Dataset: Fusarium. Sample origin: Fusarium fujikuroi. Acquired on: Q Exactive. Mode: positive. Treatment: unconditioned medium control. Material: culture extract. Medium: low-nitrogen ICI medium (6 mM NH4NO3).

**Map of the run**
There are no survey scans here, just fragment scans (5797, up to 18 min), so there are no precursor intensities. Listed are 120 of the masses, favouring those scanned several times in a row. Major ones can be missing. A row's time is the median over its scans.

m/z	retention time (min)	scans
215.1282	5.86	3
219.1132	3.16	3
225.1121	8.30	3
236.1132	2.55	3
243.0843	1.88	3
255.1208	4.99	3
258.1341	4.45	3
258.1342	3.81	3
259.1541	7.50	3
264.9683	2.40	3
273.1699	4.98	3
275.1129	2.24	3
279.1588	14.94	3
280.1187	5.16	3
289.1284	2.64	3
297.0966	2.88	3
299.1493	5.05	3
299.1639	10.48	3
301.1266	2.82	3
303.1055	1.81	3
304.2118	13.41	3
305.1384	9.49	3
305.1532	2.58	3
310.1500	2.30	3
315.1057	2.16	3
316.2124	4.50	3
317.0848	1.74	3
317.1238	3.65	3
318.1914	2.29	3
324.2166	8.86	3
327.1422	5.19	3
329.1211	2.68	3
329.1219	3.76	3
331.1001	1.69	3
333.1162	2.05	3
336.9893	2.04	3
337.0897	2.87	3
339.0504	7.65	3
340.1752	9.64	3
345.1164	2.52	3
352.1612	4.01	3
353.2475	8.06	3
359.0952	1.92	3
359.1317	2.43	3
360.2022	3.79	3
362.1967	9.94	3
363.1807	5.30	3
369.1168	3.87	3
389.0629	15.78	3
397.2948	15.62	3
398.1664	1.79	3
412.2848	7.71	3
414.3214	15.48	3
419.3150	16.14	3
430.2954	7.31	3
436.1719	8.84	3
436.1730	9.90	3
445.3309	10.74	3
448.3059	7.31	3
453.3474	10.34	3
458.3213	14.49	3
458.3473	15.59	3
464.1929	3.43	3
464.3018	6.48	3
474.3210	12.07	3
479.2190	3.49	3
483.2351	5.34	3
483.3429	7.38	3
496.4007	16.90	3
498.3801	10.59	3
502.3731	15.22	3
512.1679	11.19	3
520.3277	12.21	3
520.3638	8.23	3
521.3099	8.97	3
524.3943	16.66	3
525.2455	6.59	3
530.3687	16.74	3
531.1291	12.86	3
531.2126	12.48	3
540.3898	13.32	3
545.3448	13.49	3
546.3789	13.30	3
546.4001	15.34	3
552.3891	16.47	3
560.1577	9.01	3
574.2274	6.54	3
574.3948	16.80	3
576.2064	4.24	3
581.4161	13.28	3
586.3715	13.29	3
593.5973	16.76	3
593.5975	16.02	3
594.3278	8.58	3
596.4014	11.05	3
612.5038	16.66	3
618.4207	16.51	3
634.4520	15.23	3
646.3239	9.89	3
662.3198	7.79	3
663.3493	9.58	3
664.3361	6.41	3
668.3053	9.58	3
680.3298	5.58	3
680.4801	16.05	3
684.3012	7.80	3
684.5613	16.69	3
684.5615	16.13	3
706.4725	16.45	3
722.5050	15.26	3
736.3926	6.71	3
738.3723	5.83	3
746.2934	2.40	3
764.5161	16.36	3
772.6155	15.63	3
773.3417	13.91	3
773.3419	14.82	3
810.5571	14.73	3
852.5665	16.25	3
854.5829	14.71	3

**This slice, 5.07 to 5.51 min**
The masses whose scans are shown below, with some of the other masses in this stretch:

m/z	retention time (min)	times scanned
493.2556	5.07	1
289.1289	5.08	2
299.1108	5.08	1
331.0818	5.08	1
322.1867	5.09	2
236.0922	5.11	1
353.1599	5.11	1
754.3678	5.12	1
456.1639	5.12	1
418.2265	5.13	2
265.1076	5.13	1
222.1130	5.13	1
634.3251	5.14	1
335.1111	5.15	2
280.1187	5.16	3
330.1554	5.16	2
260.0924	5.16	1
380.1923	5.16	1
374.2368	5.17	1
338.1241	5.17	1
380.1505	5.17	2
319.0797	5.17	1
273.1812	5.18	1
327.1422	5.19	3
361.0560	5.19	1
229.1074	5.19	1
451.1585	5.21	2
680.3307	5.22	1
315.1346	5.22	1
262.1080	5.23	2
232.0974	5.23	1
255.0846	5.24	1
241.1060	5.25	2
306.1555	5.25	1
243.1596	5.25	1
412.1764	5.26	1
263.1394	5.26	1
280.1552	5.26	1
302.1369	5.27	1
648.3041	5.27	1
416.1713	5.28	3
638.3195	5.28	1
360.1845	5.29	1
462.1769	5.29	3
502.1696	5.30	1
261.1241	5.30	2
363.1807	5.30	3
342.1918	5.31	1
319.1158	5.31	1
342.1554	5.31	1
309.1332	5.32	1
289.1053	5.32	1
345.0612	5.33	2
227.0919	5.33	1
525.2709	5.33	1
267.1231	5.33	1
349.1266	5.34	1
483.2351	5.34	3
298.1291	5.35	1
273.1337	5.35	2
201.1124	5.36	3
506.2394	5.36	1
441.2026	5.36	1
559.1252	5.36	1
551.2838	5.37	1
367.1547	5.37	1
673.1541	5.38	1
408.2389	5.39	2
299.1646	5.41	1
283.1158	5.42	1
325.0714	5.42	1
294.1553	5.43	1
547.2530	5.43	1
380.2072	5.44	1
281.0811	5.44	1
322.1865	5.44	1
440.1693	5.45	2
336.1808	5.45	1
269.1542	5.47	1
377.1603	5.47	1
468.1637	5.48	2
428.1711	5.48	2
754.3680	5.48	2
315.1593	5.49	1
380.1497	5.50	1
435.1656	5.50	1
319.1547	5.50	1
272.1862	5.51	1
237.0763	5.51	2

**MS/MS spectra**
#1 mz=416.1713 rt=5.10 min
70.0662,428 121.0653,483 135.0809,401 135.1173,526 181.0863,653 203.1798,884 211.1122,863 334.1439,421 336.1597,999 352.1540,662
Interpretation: Reads as calcium adduct ion (CaC16H30N3O7+). (p = 0.57)

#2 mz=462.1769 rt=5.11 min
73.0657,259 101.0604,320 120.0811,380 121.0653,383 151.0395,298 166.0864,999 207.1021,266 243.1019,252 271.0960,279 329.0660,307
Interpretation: By mass alone: 120.0811 C8H10N+, 101.0604 C5H9O2+, 73.0657 C4H9O+. Often a marker: 120.0811 (phenylalanine immonium); isomers are possible. Ranked ion formulas (unconfirmed): C23H28NO9+, score 0.44.

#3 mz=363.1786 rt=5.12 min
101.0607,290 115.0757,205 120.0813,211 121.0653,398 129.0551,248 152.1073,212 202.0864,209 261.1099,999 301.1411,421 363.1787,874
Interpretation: By mass alone: 120.0813 C8H10N+, 101.0607 C5H9O2+. Often a marker: 120.0813 (phenylalanine immonium); isomers are possible.

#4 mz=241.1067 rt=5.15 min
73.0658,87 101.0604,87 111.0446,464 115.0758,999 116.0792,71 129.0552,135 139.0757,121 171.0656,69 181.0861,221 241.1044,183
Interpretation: Composition C12H17O5+; not identified further. (p = 0.95).
Peaks:
- m/z 73.0658 C4H9O+ (C8H8O4 lost)
- m/z 101.0604 C5H9O2+ (C7H8O3 lost)
- m/z 111.0446 C6H7O2+ (C6H10O3 lost)
- m/z 115.0758 C6H11O2+ (C6H6O3 lost)
- m/z 129.0552 C6H9O3+ (C6H8O2 lost)
- m/z 139.0757 C8H11O2+ (C4H6O3 lost)
- m/z 171.0656 C8H11O4+ (C4H6O lost)
- m/z 181.0861 C10H13O3+ (C2H4O2 lost)

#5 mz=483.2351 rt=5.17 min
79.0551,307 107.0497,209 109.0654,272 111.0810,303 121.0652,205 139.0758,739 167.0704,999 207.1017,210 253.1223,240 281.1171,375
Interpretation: By mass alone: 109.0654 C7H9O+, 107.0497 C7H7O+, 79.0551 C6H7+.

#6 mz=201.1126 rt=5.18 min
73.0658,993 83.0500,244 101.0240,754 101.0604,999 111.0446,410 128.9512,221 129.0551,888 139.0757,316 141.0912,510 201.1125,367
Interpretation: Composition C10H17O4+; not identified further. (p = 0.97).
Peaks:
- m/z 73.0658 C4H9O+ (C6H8O3 lost)
- m/z 83.0500 C5H7O+ (C5H10O3 lost)
- m/z 101.0240 C4H5O3+ (C6H12O lost)
- m/z 101.0604 C5H9O2+ (C5H8O2 lost)
- m/z 111.0446 C6H7O2+ (C4H10O2 lost)
- m/z 129.0551 C6H9O3+ (C4H8O lost)
- m/z 139.0757 C8H11O2+ (C2H6O2 lost)
- m/z 141.0912 C8H13O2+ (C2H4O2 lost)
- m/z 201.1125 C10H17O4+ precursor

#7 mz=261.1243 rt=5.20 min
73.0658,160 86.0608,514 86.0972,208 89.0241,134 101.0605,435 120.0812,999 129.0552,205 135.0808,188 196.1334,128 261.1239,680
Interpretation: C14H17N2O3+; most likely C14H16N2O3 as [M+H]+. No structure assigned. (p = 0.93). Likely class: Carboxylic acids and derivatives.
Peaks:
- m/z 73.0658 C4H9O+ (C10H8N2O2 lost)
- m/z 86.0608 C4H8NO+ (C10H9NO2 lost)
- m/z 86.0972 C5H12N+ (C9H5NO3 lost)
- m/z 89.0241 C3H5O3+ (C11H12N2 lost)
- m/z 101.0605 C5H9O2+ (C9H8N2O lost)
- m/z 120.0812 C8H10N+ (C6H7NO3 lost)
- m/z 129.0552 C6H9O3+ (C8H8N2 lost)
- m/z 135.0808 C9H11O+ (C5H6N2O2 lost)
- m/z 261.1239 C14H17N2O3+ precursor
Ranked candidates for C14H16N2O3 [M+H]+:
- cyclo(Phe-4-Hyp), O=C1C(Cc2ccccc2)N=C(O)C2CC(O)CN12, p=9%
- cyclo(-L-Phe-D-6-Hyp), O=C1C(Cc2ccccc2)N=C(O)C2(O)CCCN12, p=9%
- other, p=82%

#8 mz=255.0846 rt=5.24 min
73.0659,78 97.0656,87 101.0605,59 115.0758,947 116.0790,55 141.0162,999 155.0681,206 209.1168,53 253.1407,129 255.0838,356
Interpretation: Best ion formula, uncertain: C10H16NaO6+. (p = 0.61).
Peaks:
- m/z 73.0659 C4H9O+ (C6H7NaO5 lost)
- m/z 97.0656 C6H9O+ (C4H7NaO5 lost)
- m/z 101.0605 C5H9O2+ (C5H7NaO4 lost)
- m/z 115.0758 C6H11O2+ (C4H5NaO4 lost)
- m/z 141.0162 C4H6NaO4+ (C6H10O2 lost)
- m/z 155.0681 C6H12NaO3+ (C4H4O3 lost)
- m/z 255.0838 C10H16NaO6+ precursor
Ranked candidates for C10H16O6 [M+Na]+:
- 6-(3-carboxypropanoyloxy)hexanoic acid, O=C(O)CCCCCOC(=O)CCC(=O)O, p=22%
- other, p=78%

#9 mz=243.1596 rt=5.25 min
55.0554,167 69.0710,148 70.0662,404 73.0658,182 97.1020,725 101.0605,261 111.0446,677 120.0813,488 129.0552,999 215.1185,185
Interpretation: Mass differences fit C6H10O4 to 97.1020. By mass alone: 120.0813 C8H10N+, 111.0446 C6H7O2+, 101.0605 C5H9O2+, 97.1020 C7H13+, 73.0658 C4H9O+, 70.0662 C4H8N+, 69.0710 C5H9+, 55.0554 C4H7+. Often a marker: 120.0813 (phenylalanine immonium), 70.0662 (proline immonium); isomers are possible.

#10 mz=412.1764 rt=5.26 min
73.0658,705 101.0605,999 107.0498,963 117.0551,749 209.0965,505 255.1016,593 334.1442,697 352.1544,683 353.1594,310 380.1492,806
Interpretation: Mass differences fit C8H13NO5 to 209.0965. Ranked ion formulas (unconfirmed): C23H26NO6+, score 0.57. Top candidate: [M+H]+ of C23H25NO6. If C23H26NO6+: peaks explained: 380.1492 C22H22NO5+, 352.1544 C21H22NO4+, 334.1442 C21H20NO3+, 255.1016 C16H15O3+, 209.0965 C15H13O+, 117.0551 C5H9O3+, 107.0498 C7H7O+, 101.0605 C5H9O2+, 73.0658 C4H9O+.

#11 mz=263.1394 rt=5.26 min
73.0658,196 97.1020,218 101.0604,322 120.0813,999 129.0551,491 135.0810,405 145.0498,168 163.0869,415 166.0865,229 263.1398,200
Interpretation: Best ion formula, uncertain: C14H19N2O3+. This ion alone may not settle the call. (p = 0.81).
Peaks:
- m/z 73.0658 C4H9O+ (C10H10N2O2 lost)
- m/z 97.1020 C7H13+ (C7H6N2O3 lost)
- m/z 101.0604 C5H9O2+ (C9H10N2O lost)
- m/z 120.0813 C8H10N+ (C6H9NO3 lost)
- m/z 129.0551 C6H9O3+ (C8H10N2 lost)
- m/z 135.0810 C9H11O+ (C5H8N2O2 lost)
- m/z 163.0869 C9H11N2O+ (C5H8O2 lost)
- m/z 166.0865 C9H12NO2+ (C5H7NO lost)
- m/z 263.1398 C14H19N2O3+ precursor

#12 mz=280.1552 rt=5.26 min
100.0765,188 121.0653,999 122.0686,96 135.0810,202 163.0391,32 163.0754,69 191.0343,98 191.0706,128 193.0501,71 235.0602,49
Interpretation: Ranked ion formulas (unconfirmed): C15H22NO4+, score 0.64. If C15H22NO4+: fragment formulas: 193.0501 C10H9O4+, 191.0706 C11H11O3+, 163.0754 C10H11O2+, 135.0810 C9H11O+, 121.0653 C8H9O+.

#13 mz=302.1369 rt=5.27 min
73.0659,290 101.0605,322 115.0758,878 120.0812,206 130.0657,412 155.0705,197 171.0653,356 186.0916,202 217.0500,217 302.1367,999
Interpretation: By mass alone: 130.0657 C9H8N+, 120.0812 C8H10N+, 101.0605 C5H9O2+, 73.0659 C4H9O+. Often a marker: 130.0657 (indole methylene), 120.0812 (phenylalanine immonium); isomers are possible. Ranked ion formulas (unconfirmed): C17H20NO4+, score 0.24.

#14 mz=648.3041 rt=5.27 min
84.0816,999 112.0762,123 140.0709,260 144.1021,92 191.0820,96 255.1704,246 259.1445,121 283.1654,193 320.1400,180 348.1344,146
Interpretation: By mass alone: 84.0816 C5H10N+. Often a marker: 84.0816 (lysine or pipecolate immonium); isomers are possible.

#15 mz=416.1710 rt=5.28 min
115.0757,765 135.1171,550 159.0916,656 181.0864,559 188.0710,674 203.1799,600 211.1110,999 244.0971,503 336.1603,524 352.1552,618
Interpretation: Mass differences fit CH2O2 + H2O to 352.1552. By mass alone: 159.0916 C10H11N2+, 135.1171 C10H15+. Often a marker: 159.0916 (tryptophan immonium); isomers are possible. Ranked ion formulas (unconfirmed): C23H22N5O3+, score 0.14.

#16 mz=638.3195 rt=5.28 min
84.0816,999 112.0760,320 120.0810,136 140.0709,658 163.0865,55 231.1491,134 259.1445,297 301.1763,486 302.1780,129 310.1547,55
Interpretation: By mass alone: 120.0810 C8H10N+, 84.0816 C5H10N+. Often a marker: 84.0816 (lysine or pipecolate immonium); isomers are possible.

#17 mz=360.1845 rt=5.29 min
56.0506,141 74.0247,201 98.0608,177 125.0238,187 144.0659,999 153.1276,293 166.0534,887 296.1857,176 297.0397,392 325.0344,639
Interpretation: By mass alone: 144.0659 C6H10NO3+, 98.0608 C5H8NO+, 74.0247 C2H4NO2+, 56.0506 C3H6N+.

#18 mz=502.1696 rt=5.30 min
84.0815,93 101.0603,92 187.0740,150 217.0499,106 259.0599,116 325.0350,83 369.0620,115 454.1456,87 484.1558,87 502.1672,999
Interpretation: By mass alone: 101.0603 C5H9O2+, 84.0815 C5H10N+. Often a marker: 84.0815 (lysine or pipecolate immonium); isomers are possible.

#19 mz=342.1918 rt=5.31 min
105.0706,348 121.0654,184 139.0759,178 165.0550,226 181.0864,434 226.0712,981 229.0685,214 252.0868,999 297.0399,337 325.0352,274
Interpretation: By mass alone: 121.0654 C8H9O+, 105.0706 C8H9+. Ranked ion formulas (unconfirmed): C17H28NO6+, score 0.26.

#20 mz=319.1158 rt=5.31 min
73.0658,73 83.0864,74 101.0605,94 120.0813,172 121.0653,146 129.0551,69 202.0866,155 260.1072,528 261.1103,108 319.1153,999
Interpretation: By mass alone: 120.0813 C8H10N+, 101.0605 C5H9O2+, 83.0864 C6H11+, 73.0658 C4H9O+. Often a marker: 120.0813 (phenylalanine immonium); isomers are possible.

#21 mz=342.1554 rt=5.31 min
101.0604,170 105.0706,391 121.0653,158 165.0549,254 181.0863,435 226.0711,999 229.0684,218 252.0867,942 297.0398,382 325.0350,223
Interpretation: Ranked ion formulas (unconfirmed): C16H24NO7+, score 0.54. If C16H24NO7+: assigned product ions: 252.0867 C12H14NO5+, 226.0711 C10H12NO5+, 181.0863 C10H13O3+, 165.0549 C9H9O3+, 121.0653 C8H9O+, 105.0706 C8H9+, 101.0604 C5H9O2+.

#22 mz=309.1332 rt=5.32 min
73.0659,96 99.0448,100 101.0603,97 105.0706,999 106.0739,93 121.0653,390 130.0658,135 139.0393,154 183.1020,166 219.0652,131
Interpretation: C16H21O6+; most likely C16H20O6 as [M+H]+. No structure assigned. (p = 0.76).
Peaks:
- m/z 73.0659 C4H9O+
- m/z 99.0448 C5H7O2+
- m/z 101.0603 C5H9O2+
- m/z 105.0706 C8H9+
- m/z 121.0653 C8H9O+ (C8H12O5 lost)
- m/z 139.0393 C7H7O3+ (C9H14O3 lost)
- m/z 183.1020 C10H15O3+ (C6H6O3 lost)
- m/z 219.0652 C12H11O4+ (C4H10O2 lost)

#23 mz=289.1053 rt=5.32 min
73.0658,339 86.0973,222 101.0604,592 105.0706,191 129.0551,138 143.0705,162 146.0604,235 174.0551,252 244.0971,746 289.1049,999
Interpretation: By mass alone: 105.0706 C8H9+, 101.0604 C5H9O2+, 86.0973 C5H12N+, 73.0658 C4H9O+. Often a marker: 86.0973 (leucine or isoleucine immonium); isomers are possible.

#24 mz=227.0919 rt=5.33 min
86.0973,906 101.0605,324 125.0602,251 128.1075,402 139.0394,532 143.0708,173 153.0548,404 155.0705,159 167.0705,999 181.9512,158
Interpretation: Mass differences fit C2H4O2 to 167.0705. By mass alone: 101.0605 C5H9O2+.

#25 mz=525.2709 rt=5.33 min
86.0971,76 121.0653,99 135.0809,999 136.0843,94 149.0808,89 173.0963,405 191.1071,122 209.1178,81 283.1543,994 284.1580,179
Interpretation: C27H41O10+; most likely C27H40O10 as [M+H]+. No structure assigned. (p = 0.90). Likely class: Benzene and substituted derivatives.
Peaks:
- m/z 121.0653 C8H9O+
- m/z 135.0809 C9H11O+
- m/z 149.0808 C6H13O4+
- m/z 173.0963 C12H13O+
- m/z 191.1071 C12H15O2+
- m/z 209.1178 C12H17O3+
- m/z 283.1543 C15H23O5+
Ranked candidates for C27H40O10 [M+H]+:
- CC(C)(c1ccc(OCC(O)COCC(O)CO)cc1)c1ccc(OCC(O)COCC(O)CO)cc1 (in silico), p=22%
- other, p=78%

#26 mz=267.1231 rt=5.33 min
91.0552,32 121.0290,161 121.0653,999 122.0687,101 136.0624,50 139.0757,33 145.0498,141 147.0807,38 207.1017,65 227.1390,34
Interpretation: Mass differences fit C6H10O4 to 121.0653. Ranked ion formulas (unconfirmed): C14H19O5+, score 0.64. Top candidate: [M+H]+ of C14H18O5. If C14H19O5+: assigned product ions: 207.1017 C12H15O3+, 145.0498 C6H9O4+, 121.0653 C8H9O+, 121.0290 C7H5O2+.

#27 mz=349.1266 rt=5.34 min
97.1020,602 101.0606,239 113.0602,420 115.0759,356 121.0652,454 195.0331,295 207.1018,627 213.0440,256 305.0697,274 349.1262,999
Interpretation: By mass alone: 101.0606 C5H9O2+, 97.1020 C7H13+.

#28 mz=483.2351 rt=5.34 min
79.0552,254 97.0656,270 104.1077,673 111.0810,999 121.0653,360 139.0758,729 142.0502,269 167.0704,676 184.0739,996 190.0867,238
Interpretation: By mass alone: 142.0502 C6H8NO3+, 111.0810 C7H11O+, 104.1077 C5H14NO+, 97.0656 C6H9O+, 79.0552 C6H7+. Often a marker: 104.1077 (choline); isomers are possible.

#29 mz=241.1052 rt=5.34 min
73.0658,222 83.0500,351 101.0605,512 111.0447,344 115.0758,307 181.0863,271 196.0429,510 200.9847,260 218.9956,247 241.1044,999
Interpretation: By mass alone: 101.0605 C5H9O2+, 83.0500 C5H7O+, 73.0658 C4H9O+.

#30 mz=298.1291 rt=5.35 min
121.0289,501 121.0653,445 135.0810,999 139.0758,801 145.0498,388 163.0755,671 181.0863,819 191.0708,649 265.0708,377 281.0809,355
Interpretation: Ranked ion formulas (unconfirmed): C14H20NO6+, score 0.88. Top candidate: [M+H]+ of C14H19NO6. If C14H20NO6+: fragments: 191.0708 C11H11O3+, 181.0863 C10H13O3+, 163.0755 C10H11O2+, 145.0498 C6H9O4+, 139.0758 C8H11O2+, 135.0810 C9H11O+, 121.0653 C8H9O+, 121.0289 C7H5O2+.

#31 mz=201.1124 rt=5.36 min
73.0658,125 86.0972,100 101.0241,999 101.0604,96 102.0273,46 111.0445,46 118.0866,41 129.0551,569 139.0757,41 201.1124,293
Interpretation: Composition C10H17O4+; not identified further. (p = 0.94).
Peaks:
- m/z 73.0658 C4H9O+ (C6H8O3 lost)
- m/z 101.0241 C4H5O3+ (C6H12O lost)
- m/z 101.0604 C5H9O2+ (C5H8O2 lost)
- m/z 111.0445 C6H7O2+ (C4H10O2 lost)
- m/z 129.0551 C6H9O3+ (C4H8O lost)
- m/z 139.0757 C8H11O2+ (C2H6O2 lost)
- m/z 201.1124 C10H17O4+ precursor

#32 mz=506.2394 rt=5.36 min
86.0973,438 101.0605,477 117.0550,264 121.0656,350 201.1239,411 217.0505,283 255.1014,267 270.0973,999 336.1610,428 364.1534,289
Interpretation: By mass alone: 121.0656 C8H9O+, 117.0550 C5H9O3+, 101.0605 C5H9O2+, 86.0973 C5H12N+. Often a marker: 86.0973 (leucine or isoleucine immonium); isomers are possible.

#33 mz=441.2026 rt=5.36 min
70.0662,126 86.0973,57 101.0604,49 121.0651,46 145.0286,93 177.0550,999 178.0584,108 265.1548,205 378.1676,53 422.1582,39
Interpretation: Best structure, with high confidence: Diferuloyl putrescine, COc1cc(C=CC(=O)NCCCCNC(=O)C=Cc2ccc(O)c(OC)c2)ccc1O (C24H28N2O6, [M+H]+). (p = 0.92). Likely class: Cinnamic acids and derivatives.
Peaks:
- m/z 70.0662 C4H8N+
- m/z 86.0973 C5H12N+
- m/z 101.0604 C5H9O2+
- m/z 121.0651 C8H9O+
- m/z 145.0286 C9H5O2+
- m/z 177.0550 C10H9O3+ feruloyl acylium
- m/z 265.1548 C14H21N2O3+ from *NCCCCNC(=O)C=Cc1ccc(O)c(OC)c1
Ranked candidates for C24H28N2O6 [M+H]+:
- Diferuloyl putrescine, COc1cc(C=CC(=O)NCCCCNC(=O)C=Cc2ccc(O)c(OC)c2)ccc1O, p=92%
- other, p=8%

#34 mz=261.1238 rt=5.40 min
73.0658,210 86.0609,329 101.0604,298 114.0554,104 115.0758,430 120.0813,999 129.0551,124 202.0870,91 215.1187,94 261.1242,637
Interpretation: C14H17N2O3+; most likely C14H16N2O3 as [M+H]+. No structure assigned. (p = 0.95). Likely class: Carboxylic acids and derivatives.
Peaks:
- m/z 73.0658 C4H9O+ (C10H8N2O2 lost)
- m/z 86.0609 C4H8NO+ (C10H9NO2 lost)
- m/z 101.0604 C5H9O2+ (C9H8N2O lost)
- m/z 114.0554 C5H8NO2+ (C9H9NO lost)
- m/z 115.0758 C6H11O2+ (C8H6N2O lost)
- m/z 120.0813 C8H10N+ (C6H7NO3 lost)
- m/z 129.0551 C6H9O3+ (C8H8N2 lost)
- m/z 202.0870 C12H12NO2+ (C2H5NO lost)
- m/z 215.1187 C13H15N2O+ (CH2O2 lost)
- m/z 261.1242 C14H17N2O3+ precursor
Ranked candidates for C14H16N2O3 [M+H]+:
- cyclo(Phe-4-Hyp), O=C1C(Cc2ccccc2)N=C(O)C2CC(O)CN12, p=9%
- cyclo(-L-Phe-D-6-Hyp), O=C1C(Cc2ccccc2)N=C(O)C2(O)CCCN12, p=9%
- other, p=82%

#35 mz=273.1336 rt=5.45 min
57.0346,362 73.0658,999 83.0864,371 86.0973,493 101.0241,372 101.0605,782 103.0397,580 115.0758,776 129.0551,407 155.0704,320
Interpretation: By mass alone: 103.0397 C4H7O3+, 101.0605 C5H9O2+, 101.0241 C4H5O3+, 86.0973 C5H12N+, 83.0864 C6H11+, 73.0658 C4H9O+, 57.0346 C3H5O+. Often a marker: 86.0973 (leucine or isoleucine immonium); isomers are possible.

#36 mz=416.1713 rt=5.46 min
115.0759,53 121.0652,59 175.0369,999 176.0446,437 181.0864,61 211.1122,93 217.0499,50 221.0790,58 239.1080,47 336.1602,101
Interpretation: By mass alone: 115.0759 C6H11O2+. Ranked ion formulas (unconfirmed): C17H31NNaO7S+, score 0.11.

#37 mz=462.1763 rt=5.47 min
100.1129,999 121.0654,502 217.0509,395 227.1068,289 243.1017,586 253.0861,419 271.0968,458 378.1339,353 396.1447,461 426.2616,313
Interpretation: C23H28NO9+; most likely C23H27NO9 as [M+H]+. No structure assigned. (p = 0.83).
Peaks:
- m/z 100.1129 C6H14N+
- m/z 121.0654 C8H9O+
- m/z 217.0509 C12H9O4+
- m/z 227.1068 C15H15O2+
- m/z 243.1017 C15H15O3+
- m/z 253.0861 C16H13O3+
- m/z 271.0968 C16H15O4+ (C7H13NO5 lost)
- m/z 378.1339 C22H20NO5+
- m/z 396.1447 C22H22NO6+

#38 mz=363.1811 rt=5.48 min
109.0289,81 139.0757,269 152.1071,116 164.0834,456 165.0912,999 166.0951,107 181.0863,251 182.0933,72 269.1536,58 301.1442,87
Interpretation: Best ion formula, uncertain: C20H27O6+. This scan alone may not settle the call. (p = 0.78).
Peaks:
- m/z 109.0289 C6H5O2+
- m/z 139.0757 C8H11O2+
- m/z 164.0834 C10H12O2+•
- m/z 165.0912 C10H13O2+ (C10H14O4 lost)
- m/z 181.0863 C10H13O3+ (C10H14O3 lost)
- m/z 269.1536 C18H21O2+ (C2H6O4 lost)
- m/z 301.1442 C18H21O4+ (C2H6O2 lost)

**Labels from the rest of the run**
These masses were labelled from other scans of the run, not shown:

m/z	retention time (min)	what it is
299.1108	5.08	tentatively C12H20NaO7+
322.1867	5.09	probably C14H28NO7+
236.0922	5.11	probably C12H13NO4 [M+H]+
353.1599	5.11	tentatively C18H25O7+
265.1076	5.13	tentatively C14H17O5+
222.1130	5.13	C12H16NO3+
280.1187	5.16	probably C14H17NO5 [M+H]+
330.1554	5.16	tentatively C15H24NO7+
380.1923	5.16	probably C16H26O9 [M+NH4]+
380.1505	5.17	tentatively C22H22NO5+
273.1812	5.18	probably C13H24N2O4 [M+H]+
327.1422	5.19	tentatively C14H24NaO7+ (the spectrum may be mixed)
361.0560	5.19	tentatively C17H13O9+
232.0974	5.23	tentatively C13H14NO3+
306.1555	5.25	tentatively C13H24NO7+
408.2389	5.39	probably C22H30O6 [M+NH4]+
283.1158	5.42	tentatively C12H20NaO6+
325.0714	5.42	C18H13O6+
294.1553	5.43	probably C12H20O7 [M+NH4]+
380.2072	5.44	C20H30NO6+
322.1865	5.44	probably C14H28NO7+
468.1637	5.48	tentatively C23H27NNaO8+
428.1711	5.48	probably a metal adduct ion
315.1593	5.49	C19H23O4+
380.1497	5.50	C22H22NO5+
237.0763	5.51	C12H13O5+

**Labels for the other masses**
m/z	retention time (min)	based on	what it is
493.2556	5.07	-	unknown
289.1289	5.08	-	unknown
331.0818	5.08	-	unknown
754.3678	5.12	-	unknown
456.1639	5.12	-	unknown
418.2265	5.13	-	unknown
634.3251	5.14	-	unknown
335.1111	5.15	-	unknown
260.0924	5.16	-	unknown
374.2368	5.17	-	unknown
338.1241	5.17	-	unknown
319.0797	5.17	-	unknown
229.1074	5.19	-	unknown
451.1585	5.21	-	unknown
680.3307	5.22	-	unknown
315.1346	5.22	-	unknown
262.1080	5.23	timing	probably [M+H-H2O]+ of the molecule that gives 280.1187 (C14H17NO5)
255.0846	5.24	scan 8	tentatively C10H16NaO6+
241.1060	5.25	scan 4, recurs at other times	C12H17O5+ (perhaps background, or a peak's tail)
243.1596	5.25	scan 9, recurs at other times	unknown (perhaps background, or a peak's tail)
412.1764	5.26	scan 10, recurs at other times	unknown (perhaps background, or a peak's tail)
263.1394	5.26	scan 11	tentatively C14H19N2O3+
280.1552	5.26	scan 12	unknown
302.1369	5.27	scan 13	unknown
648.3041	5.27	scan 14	unknown
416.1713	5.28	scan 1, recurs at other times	probably a calcium adduct ion (perhaps background, or a peak's tail)
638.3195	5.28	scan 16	unknown
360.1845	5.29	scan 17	unknown
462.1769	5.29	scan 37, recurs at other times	probably C23H27NO9 [M+H]+ (perhaps background, or a peak's tail)
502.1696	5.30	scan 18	unknown
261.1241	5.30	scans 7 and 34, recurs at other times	probably C14H16N2O3 [M+H]+ (perhaps background, or a peak's tail)
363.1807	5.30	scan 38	tentatively C20H27O6+
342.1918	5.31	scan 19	unknown
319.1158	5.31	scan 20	unknown
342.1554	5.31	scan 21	unknown
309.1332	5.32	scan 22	probably C16H20O6 [M+H]+
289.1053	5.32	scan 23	unknown
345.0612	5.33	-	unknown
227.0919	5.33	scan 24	unknown
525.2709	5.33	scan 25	probably C27H40O10 [M+H]+
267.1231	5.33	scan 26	unknown
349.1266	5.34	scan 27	unknown
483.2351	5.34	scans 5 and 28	unknown
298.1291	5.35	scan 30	unknown
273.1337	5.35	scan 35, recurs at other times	unknown (perhaps background, or a peak's tail)
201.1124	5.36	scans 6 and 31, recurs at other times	C10H17O4+ (perhaps background, or a peak's tail)
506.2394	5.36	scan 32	unknown
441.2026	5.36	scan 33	Diferuloyl putrescine, C24H28N2O6 [M+H]+
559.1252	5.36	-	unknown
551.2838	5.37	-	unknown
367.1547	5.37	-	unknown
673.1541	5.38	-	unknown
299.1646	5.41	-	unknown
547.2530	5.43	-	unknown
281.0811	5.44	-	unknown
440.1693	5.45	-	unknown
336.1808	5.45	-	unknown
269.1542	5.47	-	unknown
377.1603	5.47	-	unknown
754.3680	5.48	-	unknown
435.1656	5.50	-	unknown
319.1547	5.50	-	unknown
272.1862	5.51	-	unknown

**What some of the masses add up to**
- At 5.16 min, 2 masses probably come from one molecule, C14H17NO5: 280.1187 [M+H]+ and 262.1080 [M+H-H2O]+.